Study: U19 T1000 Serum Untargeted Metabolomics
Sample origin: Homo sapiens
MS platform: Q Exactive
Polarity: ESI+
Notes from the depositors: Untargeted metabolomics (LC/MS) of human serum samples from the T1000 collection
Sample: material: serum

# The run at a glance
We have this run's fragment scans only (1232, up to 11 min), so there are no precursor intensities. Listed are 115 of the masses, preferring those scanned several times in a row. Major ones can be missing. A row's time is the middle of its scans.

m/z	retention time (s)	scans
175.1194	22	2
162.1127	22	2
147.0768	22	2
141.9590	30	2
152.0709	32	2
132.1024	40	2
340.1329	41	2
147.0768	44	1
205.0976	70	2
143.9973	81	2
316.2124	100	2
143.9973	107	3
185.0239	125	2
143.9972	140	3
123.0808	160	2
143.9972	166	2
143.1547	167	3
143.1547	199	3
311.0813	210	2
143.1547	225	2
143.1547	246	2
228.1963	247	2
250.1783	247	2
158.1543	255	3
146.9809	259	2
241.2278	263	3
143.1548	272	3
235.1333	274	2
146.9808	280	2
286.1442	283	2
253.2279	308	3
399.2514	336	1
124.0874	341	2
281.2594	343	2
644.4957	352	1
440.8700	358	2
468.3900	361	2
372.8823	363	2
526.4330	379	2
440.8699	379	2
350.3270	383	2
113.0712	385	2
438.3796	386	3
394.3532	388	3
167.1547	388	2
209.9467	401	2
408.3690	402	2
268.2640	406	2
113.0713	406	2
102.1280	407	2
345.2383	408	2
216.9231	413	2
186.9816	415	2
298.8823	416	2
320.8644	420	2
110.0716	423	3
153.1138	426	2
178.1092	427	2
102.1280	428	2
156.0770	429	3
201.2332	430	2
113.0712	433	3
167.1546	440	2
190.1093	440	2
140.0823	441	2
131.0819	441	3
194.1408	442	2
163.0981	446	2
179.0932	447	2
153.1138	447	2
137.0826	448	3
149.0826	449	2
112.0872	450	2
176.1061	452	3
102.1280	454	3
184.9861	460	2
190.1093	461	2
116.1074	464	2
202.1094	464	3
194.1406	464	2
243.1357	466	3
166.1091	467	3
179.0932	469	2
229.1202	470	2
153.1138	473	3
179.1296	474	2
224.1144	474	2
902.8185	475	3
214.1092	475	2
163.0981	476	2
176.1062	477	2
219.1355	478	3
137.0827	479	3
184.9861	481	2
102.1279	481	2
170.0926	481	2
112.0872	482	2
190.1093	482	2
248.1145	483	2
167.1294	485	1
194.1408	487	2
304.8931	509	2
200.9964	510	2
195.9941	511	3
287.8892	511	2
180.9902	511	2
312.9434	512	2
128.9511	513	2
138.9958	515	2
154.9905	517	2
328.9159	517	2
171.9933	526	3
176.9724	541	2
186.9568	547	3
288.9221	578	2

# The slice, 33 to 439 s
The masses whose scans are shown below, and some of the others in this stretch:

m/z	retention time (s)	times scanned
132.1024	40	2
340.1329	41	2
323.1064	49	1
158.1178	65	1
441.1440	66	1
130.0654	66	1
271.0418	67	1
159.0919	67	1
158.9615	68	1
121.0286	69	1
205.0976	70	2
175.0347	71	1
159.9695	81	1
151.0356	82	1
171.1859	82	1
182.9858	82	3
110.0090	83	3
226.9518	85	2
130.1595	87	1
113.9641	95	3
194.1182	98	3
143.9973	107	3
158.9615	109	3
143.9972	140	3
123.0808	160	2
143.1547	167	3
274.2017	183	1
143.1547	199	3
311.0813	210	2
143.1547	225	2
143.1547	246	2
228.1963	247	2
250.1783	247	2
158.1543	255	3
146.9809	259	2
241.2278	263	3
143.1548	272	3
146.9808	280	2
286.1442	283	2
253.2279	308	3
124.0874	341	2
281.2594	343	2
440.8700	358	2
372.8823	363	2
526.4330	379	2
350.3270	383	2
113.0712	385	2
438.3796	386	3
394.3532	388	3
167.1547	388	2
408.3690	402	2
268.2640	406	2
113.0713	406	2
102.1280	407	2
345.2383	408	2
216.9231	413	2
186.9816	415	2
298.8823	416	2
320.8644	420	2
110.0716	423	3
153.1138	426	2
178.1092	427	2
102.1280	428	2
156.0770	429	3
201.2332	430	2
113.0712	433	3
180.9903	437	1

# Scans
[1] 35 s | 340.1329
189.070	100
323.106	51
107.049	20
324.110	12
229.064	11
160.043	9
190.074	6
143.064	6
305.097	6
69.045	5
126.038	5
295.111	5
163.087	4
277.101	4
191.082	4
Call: Likely CC1(C)SC(CNC(=O)C(N)c2ccc(O)cc2)NC1C(=O)O (C15H21N3O4S, [M+H]+). Estimated probability 0.73. Class: Carboxylic acids and derivatives.
Chance of each structure for C15H21N3O4S [M+H]+:
- 0.73 CC1(C)SC(CNC(=O)C(N)c2ccc(O)cc2)NC1C(=O)O
- 0.27 none of these
Peaks:
- 69.045 C3H5N2+
- 107.049 C7H7O+
- 126.038 C6H8NS+
- 143.064 C6H11N2S+
- 160.043 C6H10NO2S+
- 163.087 C9H11N2O+
- 189.070 C7H13N2O2S+
- 191.082 C10H11N2O2+
- 229.064 C9H13N2O3S+
- 277.101 C14H17N2O2S+
- 295.111 C14H19N2O3S+
- 305.097 C15H17N2O3S+
- 323.106 C15H19N2O4S+

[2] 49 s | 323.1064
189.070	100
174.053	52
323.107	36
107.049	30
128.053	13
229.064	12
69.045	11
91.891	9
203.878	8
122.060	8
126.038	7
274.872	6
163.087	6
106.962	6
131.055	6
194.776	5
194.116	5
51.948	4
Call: Likely formula C15H18N2O4S ([M+H]+, ion C15H19N2O4S+). This scan alone may not settle the call. Estimated probability 0.91.
Peaks:
- 69.045 C3H5N2+
- 107.049 C7H7O+
- 122.060 C7H8NO+
- 126.038 C6H8NS+
- 128.053 C6H10NS+
- 163.087 C9H11N2O+
- 189.070 C7H13N2O2S+
- 229.064 C9H13N2O3S+
- 323.107 precursor

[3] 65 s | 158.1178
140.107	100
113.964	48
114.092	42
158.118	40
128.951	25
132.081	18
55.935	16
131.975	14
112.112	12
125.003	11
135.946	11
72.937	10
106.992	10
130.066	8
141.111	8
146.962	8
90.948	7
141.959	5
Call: Composition C8H16NO2+; not identified further.

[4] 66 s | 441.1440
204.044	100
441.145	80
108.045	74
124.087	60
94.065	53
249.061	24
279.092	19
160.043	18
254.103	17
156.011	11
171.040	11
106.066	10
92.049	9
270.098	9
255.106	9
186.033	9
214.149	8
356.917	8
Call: [M+H]+ of C18H24N4O7S; best candidate, uncertain: Cc1cc(C)nc(NS(=O)(=O)c2ccc(NC3OC(CO)C(O)C(O)C3O)cc2)n1. Estimated probability 0.66. Class: Benzene and substituted derivatives. This scan alone may not settle the call.
Chance of each structure for C18H24N4O7S [M+H]+:
- 0.66 Cc1cc(C)nc(NS(=O)(=O)c2ccc(NC3OC(CO)C(O)C(O)C3O)cc2)n1
- 0.34 none of these
Peaks:
- 92.049 C6H6N+
- 94.065 C6H8N+
- 106.066 C7H8N+
- 108.045 C6H6NO+
- 124.087 C6H10N3+
- 156.011 C6H6NO2S+
- 160.043 C6H10NO2S+
- 171.040 C6H7N2O4+
- 186.033 C6H8N3O2S+
- 249.061 C16H11NS+•
- 254.103 C12H16NO5+
- 255.106 C13H19O3S+
- 270.098 C12H16NO6+
- 279.092 C12H15N4O2S+
- 441.145 precursor

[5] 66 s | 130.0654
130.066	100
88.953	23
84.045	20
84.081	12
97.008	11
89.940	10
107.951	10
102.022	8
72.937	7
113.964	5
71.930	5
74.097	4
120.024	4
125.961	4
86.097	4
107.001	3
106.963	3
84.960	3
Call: Ion formula probably C9H8N+. May be an in-source fragment.

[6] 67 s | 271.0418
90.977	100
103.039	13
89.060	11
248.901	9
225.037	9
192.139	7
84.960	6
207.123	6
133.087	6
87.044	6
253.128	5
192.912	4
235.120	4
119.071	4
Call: Ion formula probably C9H12NaO8+. The call may need more than this one scan. Much of the strong signal is not assigned to this ion.

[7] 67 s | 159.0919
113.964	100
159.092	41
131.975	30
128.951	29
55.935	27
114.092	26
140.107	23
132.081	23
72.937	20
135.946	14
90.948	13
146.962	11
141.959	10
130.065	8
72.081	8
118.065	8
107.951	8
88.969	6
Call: Ion formula probably C10H11N2+. Much of the strong signal is not assigned to this ion.

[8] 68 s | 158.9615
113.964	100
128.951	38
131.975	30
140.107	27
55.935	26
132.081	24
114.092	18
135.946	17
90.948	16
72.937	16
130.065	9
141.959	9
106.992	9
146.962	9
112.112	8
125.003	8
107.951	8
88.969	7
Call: Likely salt cluster ion. Estimated probability 0.80.

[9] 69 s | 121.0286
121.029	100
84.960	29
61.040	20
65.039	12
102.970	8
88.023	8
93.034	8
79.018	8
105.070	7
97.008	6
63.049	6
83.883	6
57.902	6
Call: Composition C7H5O2+; not identified further.

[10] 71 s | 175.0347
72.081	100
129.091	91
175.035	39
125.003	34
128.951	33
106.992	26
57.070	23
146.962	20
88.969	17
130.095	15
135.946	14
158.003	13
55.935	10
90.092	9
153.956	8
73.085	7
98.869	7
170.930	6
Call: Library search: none. Formula: undetermined.

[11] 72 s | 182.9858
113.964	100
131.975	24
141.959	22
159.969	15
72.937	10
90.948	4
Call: Likely inorganic or metal-containing ion. Estimated probability 0.80.

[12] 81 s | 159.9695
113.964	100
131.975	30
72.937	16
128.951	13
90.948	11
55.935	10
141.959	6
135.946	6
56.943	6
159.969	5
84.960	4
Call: Likely inorganic or metal-containing ion. Estimated probability 0.80.

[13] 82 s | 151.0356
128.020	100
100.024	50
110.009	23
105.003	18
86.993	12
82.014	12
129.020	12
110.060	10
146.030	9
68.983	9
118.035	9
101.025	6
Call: Probably not a sample metabolite as such: magnesium adduct ion, MgC5H7N2O2+. Estimated probability 0.79.

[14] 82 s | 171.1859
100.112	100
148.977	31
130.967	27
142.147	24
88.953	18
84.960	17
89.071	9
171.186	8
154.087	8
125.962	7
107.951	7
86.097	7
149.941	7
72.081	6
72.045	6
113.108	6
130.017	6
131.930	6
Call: Likely formula C10H22N2 ([M+H]+, ion C10H23N2+). Estimated probability 0.86.
Chance of each structure for C10H22N2 [M+H]+:
- 0.17 N,N,N',N'-tetraethylethene-1,2-diamine, CCN(C=CN(CC)CC)CC
- 0.83 none of these
Peaks:
- 72.081 C4H10N+
- 86.097 C5H12N+
- 100.112 C6H14N+
- 113.108 C6H13N2+
- 171.186 precursor

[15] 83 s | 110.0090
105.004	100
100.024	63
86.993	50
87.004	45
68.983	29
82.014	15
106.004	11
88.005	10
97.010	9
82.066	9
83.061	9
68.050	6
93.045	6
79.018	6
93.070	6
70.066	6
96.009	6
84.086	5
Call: Probably not a sample metabolite as such: magnesium adduct ion, MgC3H4NO2+. Estimated probability 0.96.

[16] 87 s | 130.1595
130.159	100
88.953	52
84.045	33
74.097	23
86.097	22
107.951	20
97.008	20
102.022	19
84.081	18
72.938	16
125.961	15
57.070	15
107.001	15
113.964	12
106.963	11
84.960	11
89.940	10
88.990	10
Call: Ion formula probably C8H20N+. This scan alone may not settle the call. Much of the strong signal is not assigned to this ion.

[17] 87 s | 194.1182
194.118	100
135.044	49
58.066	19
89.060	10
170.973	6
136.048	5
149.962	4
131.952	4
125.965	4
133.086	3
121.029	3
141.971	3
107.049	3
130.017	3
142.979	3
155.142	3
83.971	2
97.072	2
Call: Ion formula probably C11H16NO2+. Estimated probability 0.66.
Chance of each structure for C11H16NO2 [M]+:
- 0.40 (3-carboxyphenyl)methyl-trimethylazanium, C[N+](C)(C)Cc1cccc(C(=O)O)c1
- 0.05 (4-carboxyphenyl)methyl-trimethylazanium, C[N+](C)(C)Cc1ccc(C(=O)O)cc1
- 0.55 none of these
Peaks:
- 58.066 C3H8N+
- 107.049 C7H7O+
- 121.029 C7H5O2+
- 135.044 C8H7O2+
- 194.118 precursor

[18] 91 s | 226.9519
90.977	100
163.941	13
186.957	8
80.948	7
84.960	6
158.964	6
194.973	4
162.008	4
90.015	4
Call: Likely salt cluster ion. Estimated probability 0.80.

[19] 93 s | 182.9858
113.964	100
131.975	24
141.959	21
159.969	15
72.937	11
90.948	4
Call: Likely inorganic or metal-containing ion. Estimated probability 0.80.

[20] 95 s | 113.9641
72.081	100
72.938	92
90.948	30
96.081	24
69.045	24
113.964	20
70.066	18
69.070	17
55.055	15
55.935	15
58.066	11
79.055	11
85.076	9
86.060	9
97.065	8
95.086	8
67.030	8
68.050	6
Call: Probably not a sample metabolite as such: iron adduct ion, FeC2H4NO+. This scan alone may not settle the call. Estimated probability 0.95.

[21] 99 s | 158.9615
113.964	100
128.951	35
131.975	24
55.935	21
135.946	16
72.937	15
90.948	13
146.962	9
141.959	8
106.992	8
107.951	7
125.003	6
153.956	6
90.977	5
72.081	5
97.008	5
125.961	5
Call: Likely salt cluster ion. Estimated probability 0.80.

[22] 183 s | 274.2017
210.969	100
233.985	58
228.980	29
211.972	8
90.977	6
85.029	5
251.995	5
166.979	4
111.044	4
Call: Composition C14H28NO4+; not identified further. This scan alone may not settle the call. Much of the strong signal is not assigned to this ion.

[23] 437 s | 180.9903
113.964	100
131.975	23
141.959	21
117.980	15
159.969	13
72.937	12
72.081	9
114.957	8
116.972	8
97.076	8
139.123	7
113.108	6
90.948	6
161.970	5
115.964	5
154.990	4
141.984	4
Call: Likely inorganic or metal-containing ion. Estimated probability 0.80.

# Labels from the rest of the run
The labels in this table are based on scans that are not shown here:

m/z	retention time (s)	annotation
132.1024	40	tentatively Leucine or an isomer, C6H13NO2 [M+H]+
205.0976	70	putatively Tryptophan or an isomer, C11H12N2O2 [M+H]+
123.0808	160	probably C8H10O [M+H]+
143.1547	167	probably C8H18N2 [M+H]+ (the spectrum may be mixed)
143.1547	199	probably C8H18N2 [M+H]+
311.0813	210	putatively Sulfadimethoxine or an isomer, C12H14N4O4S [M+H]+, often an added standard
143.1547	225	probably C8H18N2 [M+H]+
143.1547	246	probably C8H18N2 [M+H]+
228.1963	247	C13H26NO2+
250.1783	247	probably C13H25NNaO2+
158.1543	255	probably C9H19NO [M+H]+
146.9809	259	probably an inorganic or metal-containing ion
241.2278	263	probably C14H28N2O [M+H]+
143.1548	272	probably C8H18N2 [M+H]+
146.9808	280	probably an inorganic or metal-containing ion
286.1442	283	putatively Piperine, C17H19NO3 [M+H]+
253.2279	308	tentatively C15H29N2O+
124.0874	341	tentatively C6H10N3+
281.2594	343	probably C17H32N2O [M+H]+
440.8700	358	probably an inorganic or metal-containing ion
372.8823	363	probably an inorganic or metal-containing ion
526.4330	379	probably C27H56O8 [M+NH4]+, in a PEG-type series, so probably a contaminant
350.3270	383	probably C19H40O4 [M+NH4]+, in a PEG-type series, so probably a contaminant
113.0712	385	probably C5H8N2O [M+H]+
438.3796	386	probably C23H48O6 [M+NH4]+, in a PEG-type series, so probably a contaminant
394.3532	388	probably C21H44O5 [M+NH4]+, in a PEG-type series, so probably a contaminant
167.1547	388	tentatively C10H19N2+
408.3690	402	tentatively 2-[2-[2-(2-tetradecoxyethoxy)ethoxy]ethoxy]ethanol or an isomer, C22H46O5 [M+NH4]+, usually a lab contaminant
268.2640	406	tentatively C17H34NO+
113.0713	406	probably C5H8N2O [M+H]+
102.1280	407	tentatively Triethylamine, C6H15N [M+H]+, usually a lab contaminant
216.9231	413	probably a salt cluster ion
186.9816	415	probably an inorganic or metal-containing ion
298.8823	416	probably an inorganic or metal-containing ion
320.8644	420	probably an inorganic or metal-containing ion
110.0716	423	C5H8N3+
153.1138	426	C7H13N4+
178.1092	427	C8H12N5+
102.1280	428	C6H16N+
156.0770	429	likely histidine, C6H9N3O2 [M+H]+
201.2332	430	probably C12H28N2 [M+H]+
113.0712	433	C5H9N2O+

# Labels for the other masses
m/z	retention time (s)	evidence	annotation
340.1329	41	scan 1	likely CC1(C)SC(CNC(=O)C(N)c2ccc(O)cc2)NC1C(=O)O, C15H21N3O4S [M+H]+
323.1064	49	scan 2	probably C15H18N2O4S [M+H]+
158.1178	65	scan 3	probably C8H16NO2+
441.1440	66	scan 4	tentatively Cc1cc(C)nc(NS(=O)(=O)c2ccc(NC3OC(CO)C(O)C(O)C3O)cc2)n1, C18H24N4O7S [M+H]+
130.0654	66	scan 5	tentatively C9H8N+
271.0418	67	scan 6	tentatively C9H12NaO8+ (the spectrum may be mixed)
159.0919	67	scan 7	tentatively C10H11N2+ (the spectrum may be mixed)
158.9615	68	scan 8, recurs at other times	probably a salt cluster ion (perhaps background, or a peak's tail)
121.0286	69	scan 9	probably C7H5O2+
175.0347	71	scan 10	unknown
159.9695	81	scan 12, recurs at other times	probably an inorganic or metal-containing ion (perhaps background, or a peak's tail)
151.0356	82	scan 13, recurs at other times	probably a magnesium adduct ion (perhaps background, or a peak's tail)
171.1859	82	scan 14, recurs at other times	probably C10H22N2 [M+H]+ (perhaps background, or a peak's tail)
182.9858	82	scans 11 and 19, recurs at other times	probably an inorganic or metal-containing ion (perhaps background, or a peak's tail)
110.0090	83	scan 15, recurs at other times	probably a magnesium adduct ion (perhaps background, or a peak's tail)
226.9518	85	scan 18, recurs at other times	probably a salt cluster ion (perhaps background, or a peak's tail)
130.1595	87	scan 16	tentatively C8H20N+ (the spectrum may be mixed)
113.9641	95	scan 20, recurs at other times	probably an iron adduct ion (perhaps background, or a peak's tail)
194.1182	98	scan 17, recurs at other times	tentatively C11H16NO2+ (perhaps background, or a peak's tail)
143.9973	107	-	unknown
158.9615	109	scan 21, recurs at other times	probably a salt cluster ion (perhaps background, or a peak's tail)
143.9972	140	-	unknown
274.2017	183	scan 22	probably C14H28NO4+ (the spectrum may be mixed)
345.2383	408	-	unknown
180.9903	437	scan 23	probably an inorganic or metal-containing ion